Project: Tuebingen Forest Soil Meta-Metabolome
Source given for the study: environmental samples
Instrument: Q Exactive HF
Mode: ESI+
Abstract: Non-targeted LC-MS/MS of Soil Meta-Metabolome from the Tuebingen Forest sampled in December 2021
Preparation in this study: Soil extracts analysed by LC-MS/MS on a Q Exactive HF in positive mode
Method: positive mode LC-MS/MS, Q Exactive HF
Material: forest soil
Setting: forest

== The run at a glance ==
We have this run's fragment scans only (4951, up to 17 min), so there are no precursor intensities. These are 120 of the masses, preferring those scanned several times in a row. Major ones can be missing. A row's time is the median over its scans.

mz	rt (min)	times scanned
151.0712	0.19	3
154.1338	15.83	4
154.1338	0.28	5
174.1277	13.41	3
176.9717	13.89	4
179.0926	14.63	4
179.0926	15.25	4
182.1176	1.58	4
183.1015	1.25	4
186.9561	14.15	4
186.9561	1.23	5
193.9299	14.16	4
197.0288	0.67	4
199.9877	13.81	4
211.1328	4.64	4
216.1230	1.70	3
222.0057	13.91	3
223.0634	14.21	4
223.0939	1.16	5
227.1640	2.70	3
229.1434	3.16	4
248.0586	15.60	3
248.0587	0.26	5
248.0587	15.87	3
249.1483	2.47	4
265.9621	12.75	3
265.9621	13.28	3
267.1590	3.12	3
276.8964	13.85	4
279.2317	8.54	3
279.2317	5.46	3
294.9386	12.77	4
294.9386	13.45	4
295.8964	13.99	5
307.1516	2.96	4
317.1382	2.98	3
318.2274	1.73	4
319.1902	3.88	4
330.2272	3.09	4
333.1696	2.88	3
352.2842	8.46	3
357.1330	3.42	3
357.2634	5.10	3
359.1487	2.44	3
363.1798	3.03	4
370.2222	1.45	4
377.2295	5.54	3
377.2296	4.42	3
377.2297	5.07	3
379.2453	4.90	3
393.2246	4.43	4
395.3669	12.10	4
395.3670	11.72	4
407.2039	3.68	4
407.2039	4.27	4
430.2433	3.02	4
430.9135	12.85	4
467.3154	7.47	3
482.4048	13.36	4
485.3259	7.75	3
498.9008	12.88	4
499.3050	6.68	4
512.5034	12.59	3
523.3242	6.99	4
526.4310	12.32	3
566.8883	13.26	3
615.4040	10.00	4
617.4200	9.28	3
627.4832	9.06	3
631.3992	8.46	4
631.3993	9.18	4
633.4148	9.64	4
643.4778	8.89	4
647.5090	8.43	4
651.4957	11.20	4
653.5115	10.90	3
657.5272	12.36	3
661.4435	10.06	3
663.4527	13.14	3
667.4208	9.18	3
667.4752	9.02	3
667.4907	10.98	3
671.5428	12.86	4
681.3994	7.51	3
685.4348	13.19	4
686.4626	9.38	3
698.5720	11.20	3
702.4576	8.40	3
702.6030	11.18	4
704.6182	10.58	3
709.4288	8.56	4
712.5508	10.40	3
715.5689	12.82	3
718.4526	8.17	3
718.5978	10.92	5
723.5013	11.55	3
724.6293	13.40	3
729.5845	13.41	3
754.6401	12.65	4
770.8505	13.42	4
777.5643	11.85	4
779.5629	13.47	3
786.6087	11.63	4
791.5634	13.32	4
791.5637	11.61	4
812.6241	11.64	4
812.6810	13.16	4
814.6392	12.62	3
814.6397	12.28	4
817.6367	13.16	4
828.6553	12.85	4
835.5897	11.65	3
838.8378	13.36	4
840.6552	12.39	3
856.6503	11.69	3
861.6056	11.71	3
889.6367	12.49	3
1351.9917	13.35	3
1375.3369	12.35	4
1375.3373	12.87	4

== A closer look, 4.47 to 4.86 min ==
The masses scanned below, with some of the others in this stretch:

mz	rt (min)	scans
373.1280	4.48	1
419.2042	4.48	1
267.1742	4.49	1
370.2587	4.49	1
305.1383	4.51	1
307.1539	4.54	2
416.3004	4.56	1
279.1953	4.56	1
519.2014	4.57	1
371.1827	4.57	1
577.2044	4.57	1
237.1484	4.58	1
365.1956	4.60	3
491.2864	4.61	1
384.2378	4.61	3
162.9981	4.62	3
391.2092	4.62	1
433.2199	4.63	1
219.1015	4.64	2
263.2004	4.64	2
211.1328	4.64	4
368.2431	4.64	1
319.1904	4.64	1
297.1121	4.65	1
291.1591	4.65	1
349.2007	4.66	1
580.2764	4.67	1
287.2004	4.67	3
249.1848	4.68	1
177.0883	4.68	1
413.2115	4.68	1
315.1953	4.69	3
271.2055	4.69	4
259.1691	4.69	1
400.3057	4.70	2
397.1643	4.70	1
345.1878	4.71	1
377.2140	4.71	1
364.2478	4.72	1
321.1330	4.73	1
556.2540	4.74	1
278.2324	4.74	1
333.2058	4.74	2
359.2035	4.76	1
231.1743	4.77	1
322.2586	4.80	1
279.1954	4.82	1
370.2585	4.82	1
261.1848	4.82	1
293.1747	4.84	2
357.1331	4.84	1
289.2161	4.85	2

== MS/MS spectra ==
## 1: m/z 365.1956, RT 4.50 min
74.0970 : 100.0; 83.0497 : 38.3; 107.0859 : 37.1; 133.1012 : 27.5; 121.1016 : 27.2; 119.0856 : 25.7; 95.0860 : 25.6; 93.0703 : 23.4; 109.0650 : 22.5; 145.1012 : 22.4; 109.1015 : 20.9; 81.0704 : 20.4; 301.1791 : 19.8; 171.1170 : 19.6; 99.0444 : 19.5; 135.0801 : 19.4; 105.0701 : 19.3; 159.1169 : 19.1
Precursor loses CH2O2 + H2O to 301.1791. Low-mass fragments fit 119.0856 C9H11+, 109.1015 C8H13+, 109.0650 C7H9O+, 107.0859 C8H11+, 105.0701 C8H9+, 99.0444 C5H7O2+, 95.0860 C7H11+, 93.0703 C7H9+, 83.0497 C5H7O+, 81.0704 C6H9+.

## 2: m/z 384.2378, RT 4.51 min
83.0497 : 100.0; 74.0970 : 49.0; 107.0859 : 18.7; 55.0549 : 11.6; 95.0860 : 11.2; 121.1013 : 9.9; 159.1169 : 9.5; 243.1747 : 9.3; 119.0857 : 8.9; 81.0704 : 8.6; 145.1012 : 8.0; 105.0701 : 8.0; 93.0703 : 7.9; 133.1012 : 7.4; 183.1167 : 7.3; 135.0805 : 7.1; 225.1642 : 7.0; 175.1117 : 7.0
Composition C20H34NO6+; not identified further.
Peak formulas, by exact mass: m/z 55.0549 C4H7+ | m/z 81.0704 C6H9+ | m/z 83.0497 C5H7O+ | m/z 93.0703 C7H9+ | m/z 95.0860 C7H11+ | m/z 105.0701 C8H9+ | m/z 107.0859 C8H11+ | m/z 119.0857 C9H11+ | m/z 135.0805 C9H11O+ | m/z 175.1117 C12H15O+ | m/z 183.1167 C14H15+ | m/z 225.1642 C17H21+ | m/z 243.1747 C17H23O+

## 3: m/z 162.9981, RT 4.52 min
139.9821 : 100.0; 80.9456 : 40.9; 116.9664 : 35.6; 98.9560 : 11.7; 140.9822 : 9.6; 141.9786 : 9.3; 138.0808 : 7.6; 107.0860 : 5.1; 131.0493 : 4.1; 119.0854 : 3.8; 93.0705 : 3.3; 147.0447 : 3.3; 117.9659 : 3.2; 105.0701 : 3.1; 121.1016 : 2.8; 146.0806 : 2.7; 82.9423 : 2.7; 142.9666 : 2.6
Reads as inorganic or metal-containing ion.

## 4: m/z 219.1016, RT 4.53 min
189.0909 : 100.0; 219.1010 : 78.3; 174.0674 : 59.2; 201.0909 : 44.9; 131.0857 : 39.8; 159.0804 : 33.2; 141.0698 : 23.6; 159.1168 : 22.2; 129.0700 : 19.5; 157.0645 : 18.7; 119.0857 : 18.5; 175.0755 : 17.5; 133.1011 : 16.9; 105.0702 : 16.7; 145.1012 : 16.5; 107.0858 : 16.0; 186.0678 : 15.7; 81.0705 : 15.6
Composition C13H15O3+; not identified further.
Peak formulas, by exact mass: m/z 81.0705 C6H9+ | m/z 105.0702 C8H9+ | m/z 107.0858 C8H11+ | m/z 119.0857 C9H11+ | m/z 129.0700 C10H9+ (loss of C3H6O3) | m/z 141.0698 C11H9+ (loss of C2H6O3) | m/z 157.0645 C11H9O+ (loss of C2H6O2) | m/z 159.0804 C11H11O+ (loss of C2H4O2) | m/z 174.0674 C11H10O2+• | m/z 175.0755 C11H11O2+ (loss of C2H4O) | m/z 186.0678 C12H10O2+• | m/z 189.0909 C12H13O2+ (loss of CH2O) | m/z 201.0909 C13H13O2+ (loss of H2O) | m/z 219.1010 precursor

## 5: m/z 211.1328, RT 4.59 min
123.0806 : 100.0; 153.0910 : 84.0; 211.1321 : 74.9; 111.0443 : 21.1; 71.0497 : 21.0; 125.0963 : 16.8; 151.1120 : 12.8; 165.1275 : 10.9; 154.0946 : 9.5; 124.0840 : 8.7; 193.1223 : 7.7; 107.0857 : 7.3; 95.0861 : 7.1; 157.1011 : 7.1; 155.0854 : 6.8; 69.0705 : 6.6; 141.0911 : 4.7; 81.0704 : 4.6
Composition C12H19O3+; not identified further.
Peak formulas, by exact mass: m/z 69.0705 C5H9+ | m/z 71.0497 C4H7O+ | m/z 81.0704 C6H9+ | m/z 95.0861 C7H11+ | m/z 107.0857 C8H11+ | m/z 111.0443 C6H7O2+ | m/z 123.0806 C8H11O+ (loss of C4H8O2) | m/z 125.0963 C8H13O+ (loss of C4H6O2) | m/z 141.0911 C8H13O2+ (loss of C4H6O) | m/z 151.1120 C10H15O+ (loss of C2H4O2) | m/z 153.0910 C9H13O2+ (loss of C3H6O) | m/z 165.1275 C11H17O+ (loss of CH2O2) | m/z 193.1223 C12H17O2+ (loss of H2O) | m/z 211.1321 precursor

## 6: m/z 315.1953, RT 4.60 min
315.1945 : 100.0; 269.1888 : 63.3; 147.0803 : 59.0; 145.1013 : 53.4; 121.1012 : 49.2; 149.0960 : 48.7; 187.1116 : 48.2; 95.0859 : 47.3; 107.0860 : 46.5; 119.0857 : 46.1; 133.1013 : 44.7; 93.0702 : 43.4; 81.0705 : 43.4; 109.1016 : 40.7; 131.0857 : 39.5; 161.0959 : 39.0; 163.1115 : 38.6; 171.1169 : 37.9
Composition C20H27O3+; not identified further.
Peak formulas, by exact mass: m/z 81.0705 C6H9+ | m/z 93.0702 C7H9+ | m/z 95.0859 C7H11+ | m/z 107.0860 C8H11+ | m/z 109.1016 C8H13+ | m/z 119.0857 C9H11+ | m/z 147.0803 C10H11O+ | m/z 161.0959 C11H13O+ | m/z 163.1115 C11H15O+ | m/z 187.1116 C13H15O+ | m/z 315.1945 precursor

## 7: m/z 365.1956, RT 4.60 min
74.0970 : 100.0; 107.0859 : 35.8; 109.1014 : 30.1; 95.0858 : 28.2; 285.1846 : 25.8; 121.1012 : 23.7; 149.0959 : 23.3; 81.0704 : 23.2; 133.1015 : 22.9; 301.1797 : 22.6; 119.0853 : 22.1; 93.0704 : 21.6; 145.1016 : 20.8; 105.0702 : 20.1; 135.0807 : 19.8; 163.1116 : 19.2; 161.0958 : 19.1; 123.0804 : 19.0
Precursor loses CH2O2 + H2O to 301.1797. Low-mass fragments fit 163.1116 C11H15O+, 135.0807 C9H11O+, 123.0804 C8H11O+, 119.0853 C9H11+, 109.1014 C8H13+, 107.0859 C8H11+, 105.0702 C8H9+, 95.0858 C7H11+, 93.0704 C7H9+, 81.0704 C6H9+.

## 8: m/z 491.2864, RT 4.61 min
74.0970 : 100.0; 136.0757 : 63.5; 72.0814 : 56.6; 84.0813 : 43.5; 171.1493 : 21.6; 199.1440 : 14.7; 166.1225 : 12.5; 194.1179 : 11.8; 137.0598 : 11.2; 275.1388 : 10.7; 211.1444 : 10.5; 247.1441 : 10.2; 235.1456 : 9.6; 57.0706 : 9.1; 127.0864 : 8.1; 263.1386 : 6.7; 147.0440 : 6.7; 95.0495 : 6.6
Low-mass fragments fit 171.1493 C9H19N2O+, 166.1225 C10H16NO+, 137.0598 C8H9O2+, 136.0757 C8H10NO+, 127.0864 C6H11N2O+, 95.0495 C6H7O+, 84.0813 C5H10N+.

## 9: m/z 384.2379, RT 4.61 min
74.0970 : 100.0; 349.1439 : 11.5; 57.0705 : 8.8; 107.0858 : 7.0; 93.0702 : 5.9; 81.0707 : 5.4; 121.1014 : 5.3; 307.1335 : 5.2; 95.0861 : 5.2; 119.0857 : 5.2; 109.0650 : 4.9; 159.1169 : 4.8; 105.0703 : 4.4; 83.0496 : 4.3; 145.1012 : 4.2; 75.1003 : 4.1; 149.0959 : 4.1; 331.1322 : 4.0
Composition C20H34NO6+; not identified further.
Peak formulas, by exact mass: m/z 57.0705 C4H9+ | m/z 81.0707 C6H9+ | m/z 83.0496 C5H7O+ | m/z 93.0702 C7H9+ | m/z 95.0861 C7H11+ | m/z 105.0703 C8H9+ | m/z 107.0858 C8H11+ | m/z 109.0650 C7H9O+ | m/z 119.0857 C9H11+

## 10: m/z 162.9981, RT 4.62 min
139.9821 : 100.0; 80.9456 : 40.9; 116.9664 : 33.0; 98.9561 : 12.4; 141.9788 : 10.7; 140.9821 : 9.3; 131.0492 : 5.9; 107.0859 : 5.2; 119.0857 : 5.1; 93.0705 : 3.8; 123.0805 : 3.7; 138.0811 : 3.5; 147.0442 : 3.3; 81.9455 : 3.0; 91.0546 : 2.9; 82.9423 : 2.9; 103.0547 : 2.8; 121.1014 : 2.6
Reads as inorganic or metal-containing ion.

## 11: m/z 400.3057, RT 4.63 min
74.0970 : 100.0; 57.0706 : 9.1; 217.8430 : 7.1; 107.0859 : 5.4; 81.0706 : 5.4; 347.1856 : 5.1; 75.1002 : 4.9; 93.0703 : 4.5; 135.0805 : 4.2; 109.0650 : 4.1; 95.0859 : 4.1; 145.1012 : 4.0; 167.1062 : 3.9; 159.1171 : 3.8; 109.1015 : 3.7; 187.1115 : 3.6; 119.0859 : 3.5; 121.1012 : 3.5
Tentative composition C22H42NO5+.
Peak formulas, by exact mass: m/z 57.0706 C4H9+ | m/z 81.0706 C6H9+ | m/z 93.0703 C7H9+ | m/z 95.0859 C7H11+ | m/z 107.0859 C8H11+ | m/z 109.0650 C7H9O+ | m/z 135.0805 C9H11O+

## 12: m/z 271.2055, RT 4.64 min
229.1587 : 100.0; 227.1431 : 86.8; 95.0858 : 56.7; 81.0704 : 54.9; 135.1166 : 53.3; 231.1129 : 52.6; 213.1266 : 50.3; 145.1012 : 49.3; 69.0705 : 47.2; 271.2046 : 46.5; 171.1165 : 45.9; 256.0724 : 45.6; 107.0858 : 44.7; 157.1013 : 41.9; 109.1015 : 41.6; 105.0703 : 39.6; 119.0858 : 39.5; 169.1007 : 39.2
Composition C19H27O+; not identified further.
Peak formulas, by exact mass: m/z 69.0705 C5H9+ | m/z 81.0704 C6H9+ | m/z 95.0858 C7H11+ | m/z 105.0703 C8H9+ | m/z 107.0858 C8H11+ | m/z 109.1015 C8H13+ | m/z 119.0858 C9H11+ | m/z 169.1007 C13H13+ | m/z 227.1431 C16H19O+ (loss of C3H8) | m/z 229.1587 C16H21O+ (loss of C3H6) | m/z 271.2046 precursor

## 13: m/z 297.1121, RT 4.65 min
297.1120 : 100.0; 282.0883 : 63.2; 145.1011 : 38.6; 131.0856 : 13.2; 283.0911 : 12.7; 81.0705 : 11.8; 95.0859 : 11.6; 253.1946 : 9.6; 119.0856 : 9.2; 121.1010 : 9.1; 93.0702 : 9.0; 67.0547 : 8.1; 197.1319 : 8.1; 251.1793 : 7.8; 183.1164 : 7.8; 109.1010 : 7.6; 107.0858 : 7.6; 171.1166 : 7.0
Composition C18H17O4+; not identified further.
Peak formulas, by exact mass: m/z 67.0547 C5H7+ | m/z 81.0705 C6H9+ | m/z 93.0702 C7H9+ | m/z 95.0859 C7H11+ | m/z 107.0858 C8H11+ | m/z 119.0856 C9H11+ | m/z 183.1164 C14H15+ | m/z 197.1319 C15H17+ (loss of C3O4) | m/z 282.0883 C17H14O4+• | m/z 297.1120 precursor

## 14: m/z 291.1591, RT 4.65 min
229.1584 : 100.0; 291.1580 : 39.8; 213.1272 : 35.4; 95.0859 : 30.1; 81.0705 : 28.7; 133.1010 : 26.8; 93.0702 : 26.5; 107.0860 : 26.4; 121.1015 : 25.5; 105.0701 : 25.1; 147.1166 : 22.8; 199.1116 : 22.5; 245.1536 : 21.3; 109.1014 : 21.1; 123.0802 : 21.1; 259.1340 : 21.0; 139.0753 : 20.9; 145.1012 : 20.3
Composition C17H23O4+; not identified further.
Peak formulas, by exact mass: m/z 81.0705 C6H9+ | m/z 93.0702 C7H9+ | m/z 95.0859 C7H11+ | m/z 105.0701 C8H9+ | m/z 107.0860 C8H11+ | m/z 109.1014 C8H13+ | m/z 123.0802 C8H11O+ | m/z 139.0753 C8H11O2+ | m/z 199.1116 C14H15O+ (loss of C3H8O3) | m/z 213.1272 C15H17O+ (loss of C2H6O3) | m/z 229.1584 C16H21O+ (loss of CH2O3) | m/z 245.1536 C16H21O2+ (loss of CH2O2) | m/z 259.1340 C16H19O3+ (loss of CH4O) | m/z 291.1580 precursor

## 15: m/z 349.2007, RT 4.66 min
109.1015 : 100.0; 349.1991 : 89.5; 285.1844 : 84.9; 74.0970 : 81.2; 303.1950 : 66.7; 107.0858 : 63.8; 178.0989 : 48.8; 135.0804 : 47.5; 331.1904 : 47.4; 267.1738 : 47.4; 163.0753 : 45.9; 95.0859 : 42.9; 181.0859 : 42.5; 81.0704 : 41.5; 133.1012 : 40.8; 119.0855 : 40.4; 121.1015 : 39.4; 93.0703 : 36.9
Precursor loses H2O to 331.1904, CH2O2 to 303.1950, CH2O2 + H2O to 285.1844. Low-mass fragments fit 135.0804 C9H11O+, 119.0855 C9H11+, 109.1015 C8H13+, 107.0858 C8H11+, 95.0859 C7H11+, 93.0703 C7H9+, 81.0704 C6H9+, 74.0970 C4H12N+.

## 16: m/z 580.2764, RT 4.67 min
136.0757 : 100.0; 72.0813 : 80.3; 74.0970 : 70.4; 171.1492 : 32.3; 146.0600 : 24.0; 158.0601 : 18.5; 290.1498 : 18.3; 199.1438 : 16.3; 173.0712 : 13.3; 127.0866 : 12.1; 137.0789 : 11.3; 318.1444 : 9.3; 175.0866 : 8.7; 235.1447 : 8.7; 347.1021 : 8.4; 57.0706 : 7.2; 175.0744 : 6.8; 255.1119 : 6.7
Candidate ion formulas, none certain: C30H38N5O7+ 0.10. Low-mass fragments fit 171.1492 C9H19N2O+, 136.0757 C8H10NO+, 127.0866 C6H11N2O+, 74.0970 C4H12N+, 72.0813 C4H10N+.

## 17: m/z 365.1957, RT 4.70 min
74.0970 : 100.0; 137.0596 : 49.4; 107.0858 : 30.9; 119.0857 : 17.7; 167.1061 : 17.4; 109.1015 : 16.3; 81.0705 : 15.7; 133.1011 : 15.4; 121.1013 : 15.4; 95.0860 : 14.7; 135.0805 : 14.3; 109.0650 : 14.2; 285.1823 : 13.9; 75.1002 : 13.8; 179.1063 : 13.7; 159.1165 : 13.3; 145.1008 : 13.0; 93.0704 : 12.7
Ion C20H29O6+, likely [M+H]+ of C20H28O6; structure open.
Peak formulas, by exact mass: m/z 81.0705 C6H9+ | m/z 93.0704 C7H9+ | m/z 95.0860 C7H11+ | m/z 107.0858 C8H11+ | m/z 109.0650 C7H9O+ | m/z 109.1015 C8H13+ | m/z 119.0857 C9H11+ | m/z 135.0805 C9H11O+ | m/z 137.0596 C8H9O2+ | m/z 167.1061 C10H15O2+ | m/z 179.1063 C11H15O2+

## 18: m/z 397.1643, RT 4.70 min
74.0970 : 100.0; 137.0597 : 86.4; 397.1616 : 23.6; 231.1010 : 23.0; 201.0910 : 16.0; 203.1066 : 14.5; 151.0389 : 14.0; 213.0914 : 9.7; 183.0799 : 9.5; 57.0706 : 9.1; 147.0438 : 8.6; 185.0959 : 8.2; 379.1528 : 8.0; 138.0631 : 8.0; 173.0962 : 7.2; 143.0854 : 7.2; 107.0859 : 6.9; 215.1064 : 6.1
Tentative composition C23H25O6+.
Peak formulas, by exact mass: m/z 57.0706 C4H9+ | m/z 107.0859 C8H11+ | m/z 137.0597 C8H9O2+ | m/z 143.0854 C11H11+ | m/z 147.0438 C9H7O2+ | m/z 151.0389 C8H7O3+ | m/z 173.0962 C12H13O+ | m/z 183.0799 C13H11O+ | m/z 185.0959 C13H13O+ | m/z 201.0910 C13H13O2+ | m/z 203.1066 C13H15O2+ | m/z 213.0914 C14H13O2+ | m/z 215.1064 C14H15O2+ | m/z 231.1010 C14H15O3+ | m/z 397.1616 precursor

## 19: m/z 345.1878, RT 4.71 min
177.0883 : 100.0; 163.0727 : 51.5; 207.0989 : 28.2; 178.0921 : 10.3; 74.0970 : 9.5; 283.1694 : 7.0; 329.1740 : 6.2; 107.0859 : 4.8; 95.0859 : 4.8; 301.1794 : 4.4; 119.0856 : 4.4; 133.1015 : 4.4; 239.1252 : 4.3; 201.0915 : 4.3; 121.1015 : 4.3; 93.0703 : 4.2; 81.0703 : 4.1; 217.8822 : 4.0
No annotation.

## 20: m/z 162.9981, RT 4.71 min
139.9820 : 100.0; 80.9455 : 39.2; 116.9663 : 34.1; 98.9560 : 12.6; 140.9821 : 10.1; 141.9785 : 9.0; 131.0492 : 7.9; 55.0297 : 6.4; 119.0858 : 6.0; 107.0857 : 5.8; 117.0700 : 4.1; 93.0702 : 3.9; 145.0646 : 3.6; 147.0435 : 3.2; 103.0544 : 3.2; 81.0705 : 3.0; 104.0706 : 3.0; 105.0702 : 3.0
Reads as inorganic or metal-containing ion.

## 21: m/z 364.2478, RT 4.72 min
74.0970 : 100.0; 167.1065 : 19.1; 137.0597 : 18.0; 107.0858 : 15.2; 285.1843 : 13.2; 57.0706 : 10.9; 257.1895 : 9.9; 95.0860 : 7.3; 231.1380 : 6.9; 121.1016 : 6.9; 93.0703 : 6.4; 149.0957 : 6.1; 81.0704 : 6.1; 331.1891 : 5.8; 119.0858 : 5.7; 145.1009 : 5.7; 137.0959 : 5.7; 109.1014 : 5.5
Composition C21H34NO4+; not identified further.
Peak formulas, by exact mass: m/z 57.0706 C4H9+ | m/z 81.0704 C6H9+ | m/z 93.0703 C7H9+ | m/z 95.0860 C7H11+ | m/z 107.0858 C8H11+ | m/z 109.1014 C8H13+ | m/z 119.0858 C9H11+ | m/z 137.0597 C8H9O2+ | m/z 137.0959 C9H13O+ | m/z 167.1065 C10H15O2+ | m/z 231.1380 C15H19O2+ | m/z 257.1895 C18H25O+ | m/z 285.1843 C19H25O2+

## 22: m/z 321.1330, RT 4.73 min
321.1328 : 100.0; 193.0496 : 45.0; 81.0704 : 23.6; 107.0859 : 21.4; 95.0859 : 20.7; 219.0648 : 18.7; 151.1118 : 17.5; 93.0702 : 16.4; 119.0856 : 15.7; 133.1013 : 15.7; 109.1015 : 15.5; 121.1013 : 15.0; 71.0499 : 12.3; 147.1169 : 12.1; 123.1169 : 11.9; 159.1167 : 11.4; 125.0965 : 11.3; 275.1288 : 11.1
Ion C17H21O6+, likely [M+H]+ of C17H20O6; structure open.
Peak formulas, by exact mass: m/z 71.0499 C4H7O+ | m/z 81.0704 C6H9+ | m/z 93.0702 C7H9+ | m/z 95.0859 C7H11+ | m/z 107.0859 C8H11+ | m/z 109.1015 C8H13+ | m/z 119.0856 C9H11+ | m/z 125.0965 C8H13O+ | m/z 151.1118 C10H15O+ | m/z 193.0496 C10H9O4+ | m/z 219.0648 C12H11O4+ | m/z 275.1288 C16H19O4+ (loss of CH2O2) | m/z 321.1328 precursor
Chance of each structure for C17H20O6 [M+H]+: mycophenolic acid, COc1c(C)c2c(c(O)c1CC=C(C)CCC(=O)O)C(=O)OC2 0.16 | not listed 0.84

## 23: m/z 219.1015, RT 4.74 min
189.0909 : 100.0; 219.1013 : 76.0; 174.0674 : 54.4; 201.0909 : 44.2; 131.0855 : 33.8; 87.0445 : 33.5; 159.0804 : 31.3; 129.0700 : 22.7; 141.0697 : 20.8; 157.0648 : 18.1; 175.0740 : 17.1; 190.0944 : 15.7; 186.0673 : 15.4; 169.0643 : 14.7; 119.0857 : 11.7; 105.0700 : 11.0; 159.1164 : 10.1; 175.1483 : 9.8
Composition C13H15O3+; not identified further.
Peak formulas, by exact mass: m/z 87.0445 C4H7O2+ | m/z 105.0700 C8H9+ | m/z 119.0857 C9H11+ | m/z 129.0700 C10H9+ (loss of C3H6O3) | m/z 141.0697 C11H9+ (loss of C2H6O3) | m/z 157.0648 C11H9O+ (loss of C2H6O2) | m/z 159.0804 C11H11O+ (loss of C2H4O2) | m/z 169.0643 C12H9O+ | m/z 174.0674 C11H10O2+• | m/z 186.0673 C12H10O2+• | m/z 189.0909 C12H13O2+ (loss of CH2O) | m/z 201.0909 C13H13O2+ (loss of H2O) | m/z 219.1013 precursor

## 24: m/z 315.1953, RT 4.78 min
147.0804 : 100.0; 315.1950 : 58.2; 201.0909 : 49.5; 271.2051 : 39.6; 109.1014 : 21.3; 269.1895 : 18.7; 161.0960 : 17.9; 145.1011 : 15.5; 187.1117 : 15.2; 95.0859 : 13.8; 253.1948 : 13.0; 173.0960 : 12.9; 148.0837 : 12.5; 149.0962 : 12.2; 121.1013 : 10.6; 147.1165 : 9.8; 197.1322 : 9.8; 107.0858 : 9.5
Composition C20H27O3+; not identified further.
Peak formulas, by exact mass: m/z 95.0859 C7H11+ | m/z 107.0858 C8H11+ | m/z 109.1014 C8H13+ | m/z 147.0804 C10H11O+ | m/z 161.0960 C11H13O+ | m/z 173.0960 C12H13O+ | m/z 187.1117 C13H15O+ | m/z 197.1322 C15H17+ | m/z 201.0909 C13H13O2+ | m/z 253.1948 C19H25+ (loss of CH2O3) | m/z 269.1895 C19H25O+ (loss of CH2O2) | m/z 271.2051 C19H27O+ (loss of CO2) | m/z 315.1950 precursor
Chance of each structure for C20H26O3 [M+H]+: CC(C)c1ccc2c(c1)C(=O)CC1C(C)(C(=O)O)CCCC21C 0.08 | 12-Oxograndiflorenic acid, C=C1CC23CCC4C(C)(C(=O)O)CCCC4(C)C2=CC(=O)C1C3 0.07 | not listed 0.85

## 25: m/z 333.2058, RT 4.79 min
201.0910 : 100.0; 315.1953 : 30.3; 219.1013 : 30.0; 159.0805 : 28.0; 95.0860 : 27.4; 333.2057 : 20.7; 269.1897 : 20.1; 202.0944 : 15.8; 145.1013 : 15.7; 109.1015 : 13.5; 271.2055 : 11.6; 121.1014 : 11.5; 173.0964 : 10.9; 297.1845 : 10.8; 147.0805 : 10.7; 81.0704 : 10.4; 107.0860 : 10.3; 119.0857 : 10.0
Composition C20H29O4+; not identified further.
Peak formulas, by exact mass: m/z 81.0704 C6H9+ | m/z 95.0860 C7H11+ | m/z 107.0860 C8H11+ | m/z 109.1015 C8H13+ | m/z 119.0857 C9H11+ | m/z 147.0805 C10H11O+ | m/z 159.0805 C11H11O+ | m/z 173.0964 C12H13O+ | m/z 201.0910 C13H13O2+ | m/z 219.1013 C13H15O3+ | m/z 269.1897 C19H25O+ (loss of CH2O2 + H2O) | m/z 271.2055 C19H27O+ (loss of CH2O3) | m/z 297.1845 C20H25O2+ (loss of 2 H2O) | m/z 315.1953 C20H27O3+ (loss of H2O) | m/z 333.2057 precursor

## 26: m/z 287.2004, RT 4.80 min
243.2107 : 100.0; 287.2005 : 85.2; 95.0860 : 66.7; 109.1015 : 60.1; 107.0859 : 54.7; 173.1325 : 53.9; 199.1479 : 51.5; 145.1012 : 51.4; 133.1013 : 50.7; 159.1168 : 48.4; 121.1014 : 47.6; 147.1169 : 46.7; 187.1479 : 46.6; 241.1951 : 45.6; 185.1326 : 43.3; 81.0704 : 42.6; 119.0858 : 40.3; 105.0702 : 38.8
Composition C19H27O2+; not identified further.
Peak formulas, by exact mass: m/z 81.0704 C6H9+ | m/z 95.0860 C7H11+ | m/z 105.0702 C8H9+ | m/z 107.0859 C8H11+ | m/z 109.1015 C8H13+ | m/z 119.0858 C9H11+ | m/z 185.1326 C14H17+ | m/z 187.1479 C14H19+ | m/z 199.1479 C15H19+ (loss of C4H8O2) | m/z 241.1951 C18H25+ (loss of CH2O2) | m/z 243.2107 C18H27+ (loss of CO2) | m/z 287.2005 precursor

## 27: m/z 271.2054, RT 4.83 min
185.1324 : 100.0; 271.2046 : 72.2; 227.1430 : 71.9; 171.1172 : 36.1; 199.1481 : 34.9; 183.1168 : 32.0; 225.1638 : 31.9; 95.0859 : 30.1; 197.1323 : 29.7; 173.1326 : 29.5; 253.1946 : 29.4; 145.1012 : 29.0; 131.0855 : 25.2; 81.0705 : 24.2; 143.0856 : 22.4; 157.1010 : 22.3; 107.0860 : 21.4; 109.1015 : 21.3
Composition C19H27O+; not identified further.
Peak formulas, by exact mass: m/z 81.0705 C6H9+ | m/z 95.0859 C7H11+ | m/z 107.0860 C8H11+ | m/z 109.1015 C8H13+ | m/z 143.0856 C11H11+ | m/z 183.1168 C14H15+ (loss of C5H12O) | m/z 185.1324 C14H17+ (loss of C5H10O) | m/z 197.1323 C15H17+ (loss of C4H10O) | m/z 199.1481 C15H19+ (loss of C4H8O) | m/z 225.1638 C17H21+ (loss of C2H6O) | m/z 227.1430 C16H19O+ (loss of C3H8) | m/z 253.1946 C19H25+ (loss of H2O) | m/z 271.2046 precursor

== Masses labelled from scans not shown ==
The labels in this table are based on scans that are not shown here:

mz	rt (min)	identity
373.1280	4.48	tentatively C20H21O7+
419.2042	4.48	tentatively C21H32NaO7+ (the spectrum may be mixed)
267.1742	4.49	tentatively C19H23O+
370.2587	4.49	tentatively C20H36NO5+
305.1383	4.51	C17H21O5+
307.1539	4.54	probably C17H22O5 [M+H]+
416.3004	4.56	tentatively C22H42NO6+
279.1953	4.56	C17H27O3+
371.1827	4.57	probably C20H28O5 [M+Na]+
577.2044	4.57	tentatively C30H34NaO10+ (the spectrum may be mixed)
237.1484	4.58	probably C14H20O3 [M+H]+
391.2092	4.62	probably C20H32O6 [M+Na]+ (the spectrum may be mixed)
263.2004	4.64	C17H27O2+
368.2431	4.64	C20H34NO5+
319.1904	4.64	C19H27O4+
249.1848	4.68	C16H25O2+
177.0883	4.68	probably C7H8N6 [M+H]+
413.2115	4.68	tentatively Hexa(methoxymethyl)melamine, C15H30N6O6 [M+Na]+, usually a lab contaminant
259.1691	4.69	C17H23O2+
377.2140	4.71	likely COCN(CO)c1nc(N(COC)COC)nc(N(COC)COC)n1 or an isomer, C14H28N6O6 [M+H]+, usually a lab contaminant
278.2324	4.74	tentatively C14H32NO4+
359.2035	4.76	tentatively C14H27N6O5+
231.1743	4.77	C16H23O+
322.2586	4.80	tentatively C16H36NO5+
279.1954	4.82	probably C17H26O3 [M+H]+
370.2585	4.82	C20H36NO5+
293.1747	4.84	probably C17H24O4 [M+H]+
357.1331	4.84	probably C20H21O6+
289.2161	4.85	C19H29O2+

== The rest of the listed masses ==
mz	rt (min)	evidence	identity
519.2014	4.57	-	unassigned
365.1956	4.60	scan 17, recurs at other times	probably C20H28O6 [M+H]+ (perhaps background, or a peak's tail)
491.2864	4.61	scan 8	unassigned
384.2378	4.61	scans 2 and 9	C20H34NO6+
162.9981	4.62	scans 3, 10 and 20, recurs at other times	probably an inorganic or metal-containing ion (perhaps background, or a peak's tail)
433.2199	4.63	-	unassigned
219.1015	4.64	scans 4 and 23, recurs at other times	C13H15O3+ (perhaps background, or a peak's tail)
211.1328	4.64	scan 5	C12H19O3+
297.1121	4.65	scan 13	C18H17O4+
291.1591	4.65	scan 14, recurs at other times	C17H23O4+ (perhaps background, or a peak's tail)
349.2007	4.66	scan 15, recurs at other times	unassigned (perhaps background, or a peak's tail)
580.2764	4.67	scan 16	unassigned
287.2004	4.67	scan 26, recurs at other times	C19H27O2+ (perhaps background, or a peak's tail)
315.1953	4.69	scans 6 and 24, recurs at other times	C20H27O3+ (perhaps background, or a peak's tail)
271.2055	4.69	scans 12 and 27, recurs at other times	C19H27O+ (perhaps background, or a peak's tail)
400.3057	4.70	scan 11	tentatively C22H42NO5+
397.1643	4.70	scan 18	tentatively C23H25O6+
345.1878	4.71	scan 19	unassigned
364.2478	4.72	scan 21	C21H34NO4+
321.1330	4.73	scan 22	probably C17H20O6 [M+H]+
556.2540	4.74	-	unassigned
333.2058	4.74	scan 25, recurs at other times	C20H29O4+ (perhaps background, or a peak's tail)
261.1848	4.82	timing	probably [M+H-H2O]+ of the molecule that gives 279.1954 (C17H26O3)

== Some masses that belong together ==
- At 4.82 min, 2 masses probably come from one molecule, C17H26O3: 279.1954 [M+H]+ and 261.1848 [M+H-H2O]+.